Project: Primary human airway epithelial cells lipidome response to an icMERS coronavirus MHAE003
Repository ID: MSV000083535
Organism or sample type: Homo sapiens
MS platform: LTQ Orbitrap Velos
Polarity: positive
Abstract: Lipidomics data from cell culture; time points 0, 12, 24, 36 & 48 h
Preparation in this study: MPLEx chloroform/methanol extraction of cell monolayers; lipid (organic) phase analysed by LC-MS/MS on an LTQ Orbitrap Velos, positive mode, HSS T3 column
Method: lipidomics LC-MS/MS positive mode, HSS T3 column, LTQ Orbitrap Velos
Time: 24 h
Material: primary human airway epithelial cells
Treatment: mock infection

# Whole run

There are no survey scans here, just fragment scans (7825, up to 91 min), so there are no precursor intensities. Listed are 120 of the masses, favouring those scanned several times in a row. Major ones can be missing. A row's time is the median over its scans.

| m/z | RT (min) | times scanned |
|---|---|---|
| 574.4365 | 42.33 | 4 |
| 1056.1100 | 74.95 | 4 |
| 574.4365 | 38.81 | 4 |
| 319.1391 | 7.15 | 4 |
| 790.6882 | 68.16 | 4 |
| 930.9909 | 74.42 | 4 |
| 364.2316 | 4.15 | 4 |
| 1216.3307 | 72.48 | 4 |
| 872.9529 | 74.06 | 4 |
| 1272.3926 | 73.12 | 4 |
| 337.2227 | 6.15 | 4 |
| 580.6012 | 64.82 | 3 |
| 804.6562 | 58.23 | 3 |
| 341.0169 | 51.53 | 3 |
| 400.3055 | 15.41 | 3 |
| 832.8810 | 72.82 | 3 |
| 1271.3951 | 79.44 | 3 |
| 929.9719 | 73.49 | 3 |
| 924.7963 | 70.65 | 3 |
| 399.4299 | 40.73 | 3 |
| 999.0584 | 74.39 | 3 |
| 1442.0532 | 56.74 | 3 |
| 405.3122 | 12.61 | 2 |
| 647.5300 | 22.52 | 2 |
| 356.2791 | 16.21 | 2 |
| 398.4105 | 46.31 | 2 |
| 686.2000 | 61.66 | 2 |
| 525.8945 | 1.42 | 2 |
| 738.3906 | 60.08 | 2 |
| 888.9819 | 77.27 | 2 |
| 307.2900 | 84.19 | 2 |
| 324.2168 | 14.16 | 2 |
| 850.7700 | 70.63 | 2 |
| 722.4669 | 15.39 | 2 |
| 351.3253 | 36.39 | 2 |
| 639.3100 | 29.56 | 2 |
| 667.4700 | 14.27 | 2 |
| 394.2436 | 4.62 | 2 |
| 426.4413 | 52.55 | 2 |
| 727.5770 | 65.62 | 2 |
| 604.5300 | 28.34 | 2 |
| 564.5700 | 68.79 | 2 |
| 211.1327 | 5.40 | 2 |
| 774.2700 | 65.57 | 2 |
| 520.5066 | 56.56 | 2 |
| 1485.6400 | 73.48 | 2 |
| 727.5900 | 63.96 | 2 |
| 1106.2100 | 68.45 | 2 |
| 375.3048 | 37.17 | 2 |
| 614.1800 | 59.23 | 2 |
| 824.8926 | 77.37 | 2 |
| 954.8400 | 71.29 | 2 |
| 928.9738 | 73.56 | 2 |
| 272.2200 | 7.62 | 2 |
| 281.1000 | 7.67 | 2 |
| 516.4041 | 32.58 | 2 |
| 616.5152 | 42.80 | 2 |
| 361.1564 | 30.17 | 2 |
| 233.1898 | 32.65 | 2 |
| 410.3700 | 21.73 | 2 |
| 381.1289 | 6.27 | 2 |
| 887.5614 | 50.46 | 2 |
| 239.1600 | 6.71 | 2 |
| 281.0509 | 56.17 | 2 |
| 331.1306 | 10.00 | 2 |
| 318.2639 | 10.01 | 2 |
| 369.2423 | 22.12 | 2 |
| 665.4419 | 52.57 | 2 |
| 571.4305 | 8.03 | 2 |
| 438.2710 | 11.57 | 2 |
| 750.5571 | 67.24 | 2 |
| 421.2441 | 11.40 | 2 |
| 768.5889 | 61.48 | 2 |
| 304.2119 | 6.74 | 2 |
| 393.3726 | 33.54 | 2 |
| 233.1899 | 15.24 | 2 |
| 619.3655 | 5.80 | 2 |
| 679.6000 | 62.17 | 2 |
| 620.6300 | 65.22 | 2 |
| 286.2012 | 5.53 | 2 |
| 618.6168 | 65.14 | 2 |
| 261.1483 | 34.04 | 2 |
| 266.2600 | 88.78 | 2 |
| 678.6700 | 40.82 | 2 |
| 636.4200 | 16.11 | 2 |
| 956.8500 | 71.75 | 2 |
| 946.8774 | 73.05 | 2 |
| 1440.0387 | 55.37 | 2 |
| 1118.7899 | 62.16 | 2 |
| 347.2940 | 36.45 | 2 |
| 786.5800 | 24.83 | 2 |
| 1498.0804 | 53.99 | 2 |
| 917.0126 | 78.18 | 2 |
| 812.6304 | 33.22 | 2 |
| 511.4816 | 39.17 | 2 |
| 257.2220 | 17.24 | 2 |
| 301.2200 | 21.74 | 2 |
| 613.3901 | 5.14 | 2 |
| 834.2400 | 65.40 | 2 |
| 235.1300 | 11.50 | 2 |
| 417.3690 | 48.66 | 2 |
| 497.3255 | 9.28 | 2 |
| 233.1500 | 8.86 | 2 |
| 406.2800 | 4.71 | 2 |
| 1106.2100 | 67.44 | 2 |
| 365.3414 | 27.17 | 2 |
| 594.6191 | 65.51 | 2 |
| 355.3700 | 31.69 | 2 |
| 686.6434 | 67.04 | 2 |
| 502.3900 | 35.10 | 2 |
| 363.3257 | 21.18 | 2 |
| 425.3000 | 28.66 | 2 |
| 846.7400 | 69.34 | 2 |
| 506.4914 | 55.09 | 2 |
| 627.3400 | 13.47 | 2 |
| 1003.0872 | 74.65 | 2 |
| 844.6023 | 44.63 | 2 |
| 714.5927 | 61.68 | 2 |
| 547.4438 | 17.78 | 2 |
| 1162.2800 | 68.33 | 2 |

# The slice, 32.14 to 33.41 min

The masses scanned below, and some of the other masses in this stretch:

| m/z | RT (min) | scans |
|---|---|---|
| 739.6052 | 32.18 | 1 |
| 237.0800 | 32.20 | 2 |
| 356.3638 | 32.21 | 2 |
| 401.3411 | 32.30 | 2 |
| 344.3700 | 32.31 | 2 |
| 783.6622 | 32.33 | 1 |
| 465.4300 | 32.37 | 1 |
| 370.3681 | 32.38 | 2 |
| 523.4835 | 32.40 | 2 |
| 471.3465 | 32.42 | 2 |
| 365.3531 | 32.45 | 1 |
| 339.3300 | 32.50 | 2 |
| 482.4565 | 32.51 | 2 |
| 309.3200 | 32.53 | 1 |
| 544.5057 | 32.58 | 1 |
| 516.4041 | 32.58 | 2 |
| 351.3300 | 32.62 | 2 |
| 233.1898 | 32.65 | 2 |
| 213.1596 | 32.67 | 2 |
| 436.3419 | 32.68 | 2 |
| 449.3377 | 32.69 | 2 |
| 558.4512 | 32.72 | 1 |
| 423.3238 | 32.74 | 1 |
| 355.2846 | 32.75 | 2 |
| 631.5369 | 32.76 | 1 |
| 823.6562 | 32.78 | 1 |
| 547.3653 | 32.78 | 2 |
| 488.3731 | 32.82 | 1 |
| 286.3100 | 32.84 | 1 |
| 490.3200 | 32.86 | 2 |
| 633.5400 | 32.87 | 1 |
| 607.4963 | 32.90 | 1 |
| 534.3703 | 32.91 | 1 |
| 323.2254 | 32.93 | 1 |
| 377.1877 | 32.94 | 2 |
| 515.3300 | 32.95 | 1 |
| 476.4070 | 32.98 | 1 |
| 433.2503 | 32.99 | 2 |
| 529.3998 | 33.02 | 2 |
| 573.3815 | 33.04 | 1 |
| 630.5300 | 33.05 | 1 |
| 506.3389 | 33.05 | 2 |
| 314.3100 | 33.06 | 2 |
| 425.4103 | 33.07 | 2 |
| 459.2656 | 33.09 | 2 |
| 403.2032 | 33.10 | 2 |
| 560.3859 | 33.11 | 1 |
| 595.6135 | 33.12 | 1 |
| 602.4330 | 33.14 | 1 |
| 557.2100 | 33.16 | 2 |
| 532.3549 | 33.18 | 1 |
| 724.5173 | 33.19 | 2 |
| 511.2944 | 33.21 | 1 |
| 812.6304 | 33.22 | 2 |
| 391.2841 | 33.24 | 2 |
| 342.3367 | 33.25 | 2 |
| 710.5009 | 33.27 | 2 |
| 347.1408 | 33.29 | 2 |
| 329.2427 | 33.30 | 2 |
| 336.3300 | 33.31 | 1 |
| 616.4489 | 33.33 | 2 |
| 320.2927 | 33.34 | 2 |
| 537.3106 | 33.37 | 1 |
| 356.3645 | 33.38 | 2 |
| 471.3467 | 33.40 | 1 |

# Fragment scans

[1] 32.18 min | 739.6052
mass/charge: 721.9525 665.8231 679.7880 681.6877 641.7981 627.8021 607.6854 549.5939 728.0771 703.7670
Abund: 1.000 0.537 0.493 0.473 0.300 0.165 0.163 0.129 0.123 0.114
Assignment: Best ion formula, uncertain: C42H84NaO8+. This ion alone may not settle the call. Much of the strong signal is not assigned to this ion.

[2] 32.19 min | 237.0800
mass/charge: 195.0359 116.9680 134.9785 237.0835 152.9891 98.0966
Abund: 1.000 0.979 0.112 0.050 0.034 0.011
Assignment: Reads as inorganic or metal-containing ion. Estimated probability 0.93.

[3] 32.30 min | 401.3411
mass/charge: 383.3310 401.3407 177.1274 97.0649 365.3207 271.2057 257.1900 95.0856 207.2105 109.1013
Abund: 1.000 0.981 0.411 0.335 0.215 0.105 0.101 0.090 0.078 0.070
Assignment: [M+H]+ of C27H44O2. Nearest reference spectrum 7-alpha-hydroxy-4-cholesten-3-one, CC(C)CCCC(C)C1CCC2C3C(O)CC4=CC(=O)CCC4(C)C3CCC12C; the fit is partial, so an isomer is as likely. The spectrum does not separate it from 7alpha-Hydroxy-4-cholesten-3-one (CC(C)CCCC(C)C1CCC2C3C(O)C=C4CC(=O)CCC4(C)C3CCC12C).
Peak formulas, by exact mass: 95.0856 C7H11+ | 97.0649 C6H9O+ | 109.1013 C8H13+ | 177.1274 C12H17O+ | 207.2105 C15H27+ | 257.1900 C18H25O+ | 271.2057 C19H27O+ | 365.3207 C27H41+ (2 H2O lost) | 383.3310 C27H43O+ (H2O lost) | 401.3407 precursor

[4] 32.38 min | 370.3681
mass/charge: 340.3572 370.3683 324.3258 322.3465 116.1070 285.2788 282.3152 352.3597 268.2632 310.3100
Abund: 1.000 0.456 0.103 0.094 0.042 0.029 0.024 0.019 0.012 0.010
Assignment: C23H48NO2+; most likely C23H47NO2 as [M+H]+. No structure assigned. Estimated probability 0.78.
Peak formulas, by exact mass: 116.1070 C6H14NO+ | 322.3465 C22H44N+ (CH4O2 lost) | 324.3258 C21H42NO+ (C2H6O lost) | 340.3572 C22H46NO+ (CH2O lost) | 370.3683 precursor

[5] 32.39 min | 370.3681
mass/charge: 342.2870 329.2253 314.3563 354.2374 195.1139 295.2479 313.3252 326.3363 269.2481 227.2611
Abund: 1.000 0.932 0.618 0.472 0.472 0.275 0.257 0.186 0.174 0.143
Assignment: Best ion formula, uncertain: C23H48NO2+. This scan alone may not settle the call. Much of the strong signal is not assigned to this ion.

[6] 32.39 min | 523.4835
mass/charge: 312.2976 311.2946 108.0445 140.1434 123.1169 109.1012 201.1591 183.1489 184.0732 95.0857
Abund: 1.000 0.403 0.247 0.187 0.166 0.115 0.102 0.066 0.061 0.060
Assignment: Small ions: 140.1434 C9H18N+, 123.1169 C9H15+, 109.1012 C8H13+, 95.0857 C7H11+.

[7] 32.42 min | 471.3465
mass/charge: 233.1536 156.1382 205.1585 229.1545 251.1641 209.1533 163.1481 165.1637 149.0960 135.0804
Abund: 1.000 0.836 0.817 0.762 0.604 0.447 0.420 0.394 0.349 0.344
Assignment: C30H47O4+; most likely C30H46O4 as [M+H]+. No structure assigned. Estimated probability 0.75.
Peak formulas, by exact mass: 135.0804 C9H11O+ | 149.0960 C10H13O+ | 163.1481 C12H19+ | 165.1637 C12H21+ | 205.1585 C14H21O+ | 209.1533 C13H21O2+ | 233.1536 C15H21O2+ | 251.1641 C15H23O3+
Chance of each structure for C30H46O4 [M+H]+: enoxolone, CC1(C(=O)O)CCC2(C)CCC3(C)C(=CC(=O)C4C5(C)CCC(O)C(C)(C)C5CCC43C)C2C1, p=0.28 | C=C1CCC(CC=C(C)CCC=C(CCC=C(C)C)C(=O)O)C(C)(C)C1CCC(C)=CC(=O)O, p=0.09 | Obtusilin, CC1CCC2(C(=O)O)CCC3(C)C(=CC(=O)C4C5(C)CCC(O)C(C)(C)C5CCC43C)C2C1C, p=0.03 | not listed, p=0.60

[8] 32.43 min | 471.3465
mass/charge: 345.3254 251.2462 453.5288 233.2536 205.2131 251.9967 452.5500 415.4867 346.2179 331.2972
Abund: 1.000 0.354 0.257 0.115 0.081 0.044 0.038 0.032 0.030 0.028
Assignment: Best ion formula, uncertain: C30H47O4+. This scan alone may not settle the call. Much of the strong signal is not assigned to this ion.

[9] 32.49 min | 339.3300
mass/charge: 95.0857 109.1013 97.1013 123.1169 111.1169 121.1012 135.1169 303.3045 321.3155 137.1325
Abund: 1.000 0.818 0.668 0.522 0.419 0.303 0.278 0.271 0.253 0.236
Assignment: Small ions: 137.1325 C10H17+, 135.1169 C10H15+, 123.1169 C9H15+, 121.1012 C9H13+, 111.1169 C8H15+, 109.1013 C8H13+, 97.1013 C7H13+, 95.0857 C7H11+.

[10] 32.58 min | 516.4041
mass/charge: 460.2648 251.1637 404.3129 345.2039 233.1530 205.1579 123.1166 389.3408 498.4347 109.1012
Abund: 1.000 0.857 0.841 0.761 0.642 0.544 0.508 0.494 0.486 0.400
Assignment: Best ion formula, uncertain: C32H54NO4+. Estimated probability 0.51.
Peak formulas, by exact mass: 109.1012 C8H13+ | 123.1166 C9H15+ | 205.1579 C14H21O+ | 233.1530 C15H21O2+ | 251.1637 C15H23O3+ | 345.2039 C21H29O4+ | 389.3408 C26H45O2+ | 404.3129 C25H42NO3+

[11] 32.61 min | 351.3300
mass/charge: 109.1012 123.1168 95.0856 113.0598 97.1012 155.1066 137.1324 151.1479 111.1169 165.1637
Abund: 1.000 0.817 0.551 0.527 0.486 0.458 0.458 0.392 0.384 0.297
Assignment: Small ions: 151.1479 C11H19+, 137.1324 C10H17+, 123.1168 C9H15+, 111.1169 C8H15+, 109.1012 C8H13+, 97.1012 C7H13+, 95.0856 C7H11+.

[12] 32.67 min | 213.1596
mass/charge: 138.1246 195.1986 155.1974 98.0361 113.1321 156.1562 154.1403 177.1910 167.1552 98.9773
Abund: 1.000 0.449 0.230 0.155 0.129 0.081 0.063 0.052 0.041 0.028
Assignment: Composition C11H21N2O2+; not identified further. This scan alone may not settle the call. Much of the strong signal is not assigned to this ion.

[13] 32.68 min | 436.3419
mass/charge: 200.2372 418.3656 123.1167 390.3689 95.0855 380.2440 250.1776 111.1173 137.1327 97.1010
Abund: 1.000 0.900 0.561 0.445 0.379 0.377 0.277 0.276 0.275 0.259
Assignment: Best ion formula, uncertain: C26H46NO4+.

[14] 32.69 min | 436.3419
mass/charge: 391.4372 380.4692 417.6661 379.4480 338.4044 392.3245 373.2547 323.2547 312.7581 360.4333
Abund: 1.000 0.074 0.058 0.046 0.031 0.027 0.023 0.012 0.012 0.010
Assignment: Best ion formula, uncertain: C26H46NO4+. This scan alone may not settle the call. Much of the strong signal is not assigned to this ion.

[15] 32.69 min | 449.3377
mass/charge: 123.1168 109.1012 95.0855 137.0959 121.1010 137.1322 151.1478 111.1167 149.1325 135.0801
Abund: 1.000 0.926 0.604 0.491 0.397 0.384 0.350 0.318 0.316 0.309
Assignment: Small ions: 151.1478 C11H19+, 149.1325 C11H17+, 137.1322 C10H17+, 123.1168 C9H15+, 121.1010 C9H13+, 111.1167 C8H15+, 109.1012 C8H13+, 95.0855 C7H11+. Tentative formulas, best first: C26H45N2O4+ 0.21.

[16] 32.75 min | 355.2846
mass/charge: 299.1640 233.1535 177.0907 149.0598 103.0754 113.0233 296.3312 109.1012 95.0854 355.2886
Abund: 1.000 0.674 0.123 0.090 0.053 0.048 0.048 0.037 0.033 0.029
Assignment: Best ion formula, uncertain: C21H39O4+. This scan alone may not settle the call.

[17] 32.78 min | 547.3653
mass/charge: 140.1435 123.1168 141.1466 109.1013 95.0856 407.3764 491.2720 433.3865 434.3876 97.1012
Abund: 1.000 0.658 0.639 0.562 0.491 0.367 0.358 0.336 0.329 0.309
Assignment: Small ions: 140.1435 C9H18N+, 123.1168 C9H15+, 109.1013 C8H13+, 97.1012 C7H13+, 95.0856 C7H11+.

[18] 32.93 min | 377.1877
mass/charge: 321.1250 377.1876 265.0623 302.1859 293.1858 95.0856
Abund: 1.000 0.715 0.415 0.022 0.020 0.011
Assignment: Best ion formula, uncertain: C21H30O4P+. Estimated probability 0.65.
Peak formulas, by exact mass: 265.0623 C13H14O4P+ | 321.1250 C17H22O4P+ (C4H8 lost) | 377.1876 precursor
Chance of each structure for C21H29O4P [M+H]+: bis(4-tert-butylphenyl) methyl phosphate, COP(=O)(Oc1ccc(C(C)(C)C)cc1)Oc1ccc(C(C)(C)C)cc1, p=0.10 | bis(2-tert-butylphenyl) methyl phosphate, COP(=O)(Oc1ccccc1C(C)(C)C)Oc1ccccc1C(C)(C)C, p=0.04 | not listed, p=0.86

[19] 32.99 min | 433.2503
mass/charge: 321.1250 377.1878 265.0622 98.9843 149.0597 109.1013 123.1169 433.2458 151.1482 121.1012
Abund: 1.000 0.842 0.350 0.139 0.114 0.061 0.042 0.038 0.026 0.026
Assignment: C25H38O4P+; most likely C25H37O4P as [M+H]+. No structure assigned. Estimated probability 0.84.
Peak formulas, by exact mass: 98.9843 H4O4P+ | 109.1013 C8H13+ | 123.1169 C9H15+ | 265.0622 C13H14O4P+ | 321.1250 C17H22O4P+ | 377.1878 C21H30O4P+ (C4H8 lost) | 433.2458 precursor

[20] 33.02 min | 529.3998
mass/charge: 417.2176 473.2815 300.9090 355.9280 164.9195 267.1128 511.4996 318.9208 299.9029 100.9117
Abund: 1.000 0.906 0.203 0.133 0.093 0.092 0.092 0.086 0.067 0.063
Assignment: Best ion formula, uncertain: C32H53N2O4+. This ion alone may not settle the call. Much of the strong signal is not assigned to this ion.

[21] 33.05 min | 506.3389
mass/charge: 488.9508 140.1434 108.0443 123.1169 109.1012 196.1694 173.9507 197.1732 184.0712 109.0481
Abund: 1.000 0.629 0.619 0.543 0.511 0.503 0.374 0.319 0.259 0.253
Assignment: Small ions: 140.1434 C9H18N+, 123.1169 C9H15+, 109.1012 C8H13+.

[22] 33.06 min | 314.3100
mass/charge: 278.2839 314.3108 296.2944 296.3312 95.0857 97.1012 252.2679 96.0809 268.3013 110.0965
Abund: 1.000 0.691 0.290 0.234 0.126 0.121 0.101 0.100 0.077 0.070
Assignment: Small ions: 110.0965 C7H12N+, 97.1012 C7H13+, 96.0809 C6H10N+, 95.0857 C7H11+.

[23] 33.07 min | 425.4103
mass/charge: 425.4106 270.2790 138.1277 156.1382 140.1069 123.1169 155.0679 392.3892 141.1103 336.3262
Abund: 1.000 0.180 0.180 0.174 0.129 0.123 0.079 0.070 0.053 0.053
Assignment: Small ions: 138.1277 C9H16N+, 123.1169 C9H15+. Tentative formulas, best first: C26H53N2O2+ 0.11.

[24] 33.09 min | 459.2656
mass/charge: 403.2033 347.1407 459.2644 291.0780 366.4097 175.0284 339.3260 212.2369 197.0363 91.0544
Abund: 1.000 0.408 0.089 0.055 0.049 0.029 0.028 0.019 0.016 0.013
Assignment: Best ion formula, uncertain: C27H40O4P+. Estimated probability 0.54.
Peak formulas, by exact mass: 291.0780 C15H16O4P+ | 347.1407 C19H24O4P+ | 403.2033 C23H32O4P+ (C4H8 lost) | 459.2644 precursor

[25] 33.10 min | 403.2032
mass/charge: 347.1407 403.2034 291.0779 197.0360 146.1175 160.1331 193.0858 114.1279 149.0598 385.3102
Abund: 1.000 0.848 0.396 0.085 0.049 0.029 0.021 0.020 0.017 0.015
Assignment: Best ion formula, uncertain: C23H32O4P+. Estimated probability 0.60.
Peak formulas, by exact mass: 197.0360 C9H10O3P+ | 291.0779 C15H16O4P+ | 347.1407 C19H24O4P+ (C4H8 lost) | 403.2034 precursor
Chance of each structure for C23H31O4P [M+H]+: Cc1cc2c(c(C(C)(C)C)c1)OP(=O)(O)Oc1c(cc(C)cc1C(C)(C)C)C2, p=0.16 | not listed, p=0.84

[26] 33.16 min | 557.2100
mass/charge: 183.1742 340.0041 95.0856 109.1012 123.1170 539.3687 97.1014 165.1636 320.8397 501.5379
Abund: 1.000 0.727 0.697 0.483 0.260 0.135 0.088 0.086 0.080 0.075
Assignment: Small ions: 165.1636 C12H21+, 123.1170 C9H15+, 109.1012 C8H13+, 97.1014 C7H13+, 95.0856 C7H11+.

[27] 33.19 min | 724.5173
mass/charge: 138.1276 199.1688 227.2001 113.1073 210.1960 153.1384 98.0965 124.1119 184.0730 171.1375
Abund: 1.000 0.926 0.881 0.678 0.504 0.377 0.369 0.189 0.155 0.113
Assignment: Small ions: 153.1384 C9H17N2+, 138.1276 C9H16N+, 124.1119 C8H14N+, 113.1073 C6H13N2+, 98.0965 C6H12N+.

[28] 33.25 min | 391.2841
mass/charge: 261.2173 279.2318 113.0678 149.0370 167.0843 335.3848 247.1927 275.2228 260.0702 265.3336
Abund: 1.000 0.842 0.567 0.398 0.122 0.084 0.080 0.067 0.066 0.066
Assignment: Best ion formula, uncertain: C24H39O4+.

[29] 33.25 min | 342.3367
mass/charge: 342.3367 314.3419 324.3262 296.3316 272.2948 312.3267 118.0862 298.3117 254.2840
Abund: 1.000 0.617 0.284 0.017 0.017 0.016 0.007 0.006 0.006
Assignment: C21H44NO2+; most likely C21H43NO2 as [M+H]+. No structure assigned. Estimated probability 0.89.
Peak formulas, by exact mass: 314.3419 C20H44NO+ (CO lost) | 324.3262 C21H42NO+ (H2O lost) | 342.3367 precursor

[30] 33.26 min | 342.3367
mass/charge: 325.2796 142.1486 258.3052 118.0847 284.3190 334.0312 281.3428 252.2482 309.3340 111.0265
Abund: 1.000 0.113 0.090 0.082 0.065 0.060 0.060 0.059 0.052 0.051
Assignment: Composition C21H44NO2+; not identified further. This scan alone may not settle the call. Much of the strong signal is not assigned to this ion.

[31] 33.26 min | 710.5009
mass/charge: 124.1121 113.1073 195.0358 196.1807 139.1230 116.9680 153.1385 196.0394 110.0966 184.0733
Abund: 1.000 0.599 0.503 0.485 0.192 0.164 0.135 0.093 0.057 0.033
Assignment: Small ions: 153.1385 C9H17N2+, 139.1230 C8H15N2+, 124.1121 C8H14N+, 113.1073 C6H13N2+, 110.0966 C7H12N+.

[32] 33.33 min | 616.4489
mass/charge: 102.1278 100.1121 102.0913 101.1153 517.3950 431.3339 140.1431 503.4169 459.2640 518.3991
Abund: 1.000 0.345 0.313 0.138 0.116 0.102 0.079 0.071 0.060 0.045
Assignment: Small ions: 140.1431 C9H18N+, 102.1278 C6H16N+, 100.1121 C6H14N+.

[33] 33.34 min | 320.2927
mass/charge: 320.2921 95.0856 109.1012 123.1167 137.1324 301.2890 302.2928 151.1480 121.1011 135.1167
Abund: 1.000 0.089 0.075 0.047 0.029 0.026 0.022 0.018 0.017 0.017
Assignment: Small ions: 151.1480 C11H19+, 137.1324 C10H17+, 135.1167 C10H15+, 123.1167 C9H15+, 121.1011 C9H13+, 109.1012 C8H13+, 95.0856 C7H11+. Tentative formulas, best first: C21H38NO+ 0.33.

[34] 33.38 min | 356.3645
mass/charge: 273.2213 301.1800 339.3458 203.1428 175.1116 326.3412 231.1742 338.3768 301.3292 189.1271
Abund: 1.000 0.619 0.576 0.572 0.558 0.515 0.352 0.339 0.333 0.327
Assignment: Unassigned.

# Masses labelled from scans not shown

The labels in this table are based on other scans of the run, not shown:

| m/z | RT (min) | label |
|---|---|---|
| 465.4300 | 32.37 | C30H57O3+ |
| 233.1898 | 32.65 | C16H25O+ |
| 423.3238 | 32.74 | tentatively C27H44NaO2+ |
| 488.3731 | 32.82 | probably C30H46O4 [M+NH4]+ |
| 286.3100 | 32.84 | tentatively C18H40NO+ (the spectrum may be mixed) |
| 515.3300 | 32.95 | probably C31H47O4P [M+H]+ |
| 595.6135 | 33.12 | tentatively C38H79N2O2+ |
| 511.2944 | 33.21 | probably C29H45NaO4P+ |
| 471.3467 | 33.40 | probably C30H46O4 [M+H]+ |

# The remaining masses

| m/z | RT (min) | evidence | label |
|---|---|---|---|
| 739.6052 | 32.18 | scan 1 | tentatively C42H84NaO8+ (the spectrum may be mixed) |
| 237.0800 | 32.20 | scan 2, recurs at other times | probably an inorganic or metal-containing ion (perhaps background, or a peak's tail) |
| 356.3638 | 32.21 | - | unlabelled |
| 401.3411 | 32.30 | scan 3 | tentatively 7-alpha-hydroxy-4-cholesten-3-one or an isomer, C27H44O2 [M+H]+ |
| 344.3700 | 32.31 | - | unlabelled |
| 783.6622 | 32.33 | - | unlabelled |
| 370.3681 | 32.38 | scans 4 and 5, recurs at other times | probably C23H47NO2 [M+H]+ (perhaps background, or a peak's tail) |
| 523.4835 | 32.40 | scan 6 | unlabelled |
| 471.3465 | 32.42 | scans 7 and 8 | probably C30H46O4 [M+H]+ |
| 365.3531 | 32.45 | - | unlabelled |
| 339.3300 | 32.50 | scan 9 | unlabelled |
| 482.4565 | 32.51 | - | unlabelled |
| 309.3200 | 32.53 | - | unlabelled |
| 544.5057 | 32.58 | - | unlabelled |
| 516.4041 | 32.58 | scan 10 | tentatively C32H54NO4+ |
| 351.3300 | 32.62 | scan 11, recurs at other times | unlabelled (perhaps background, or a peak's tail) |
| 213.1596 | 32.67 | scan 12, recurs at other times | probably C11H21N2O2+ (the spectrum may be mixed) (perhaps background, or a peak's tail) |
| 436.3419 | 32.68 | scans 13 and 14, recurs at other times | tentatively C26H46NO4+ (perhaps background, or a peak's tail) |
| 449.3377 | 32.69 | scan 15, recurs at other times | unlabelled (perhaps background, or a peak's tail) |
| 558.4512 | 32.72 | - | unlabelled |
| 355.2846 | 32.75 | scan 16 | tentatively C21H39O4+ |
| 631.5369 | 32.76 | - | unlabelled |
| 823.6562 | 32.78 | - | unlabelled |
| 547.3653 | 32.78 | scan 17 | unlabelled |
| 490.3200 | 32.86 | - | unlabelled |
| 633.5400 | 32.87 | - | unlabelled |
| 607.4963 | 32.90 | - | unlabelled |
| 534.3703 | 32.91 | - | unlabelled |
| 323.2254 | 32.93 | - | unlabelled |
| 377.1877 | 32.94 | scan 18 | tentatively C21H30O4P+ |
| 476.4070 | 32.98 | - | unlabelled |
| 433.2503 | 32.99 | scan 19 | probably C25H37O4P [M+H]+ |
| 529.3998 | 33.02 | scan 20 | tentatively C32H53N2O4+ (the spectrum may be mixed) |
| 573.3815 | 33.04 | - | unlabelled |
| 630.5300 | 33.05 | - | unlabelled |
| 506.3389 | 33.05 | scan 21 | unlabelled |
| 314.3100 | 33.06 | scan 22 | unlabelled |
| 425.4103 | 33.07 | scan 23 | unlabelled |
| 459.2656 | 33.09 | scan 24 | tentatively C27H40O4P+ |
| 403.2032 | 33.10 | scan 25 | tentatively C23H32O4P+ |
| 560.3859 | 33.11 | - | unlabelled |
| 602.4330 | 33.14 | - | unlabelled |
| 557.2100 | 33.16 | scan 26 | unlabelled |
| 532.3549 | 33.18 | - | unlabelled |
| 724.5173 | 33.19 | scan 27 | unlabelled |
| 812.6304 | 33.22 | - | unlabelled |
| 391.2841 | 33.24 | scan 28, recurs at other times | tentatively C24H39O4+ (perhaps background, or a peak's tail) |
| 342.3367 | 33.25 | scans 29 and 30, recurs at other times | probably C21H43NO2 [M+H]+ (perhaps background, or a peak's tail) |
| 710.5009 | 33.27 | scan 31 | unlabelled |
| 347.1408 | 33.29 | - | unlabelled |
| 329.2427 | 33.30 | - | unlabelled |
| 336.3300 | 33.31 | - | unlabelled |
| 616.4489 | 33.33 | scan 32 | unlabelled |
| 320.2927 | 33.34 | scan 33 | unlabelled |
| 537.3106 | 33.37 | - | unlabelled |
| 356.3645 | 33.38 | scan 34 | unlabelled |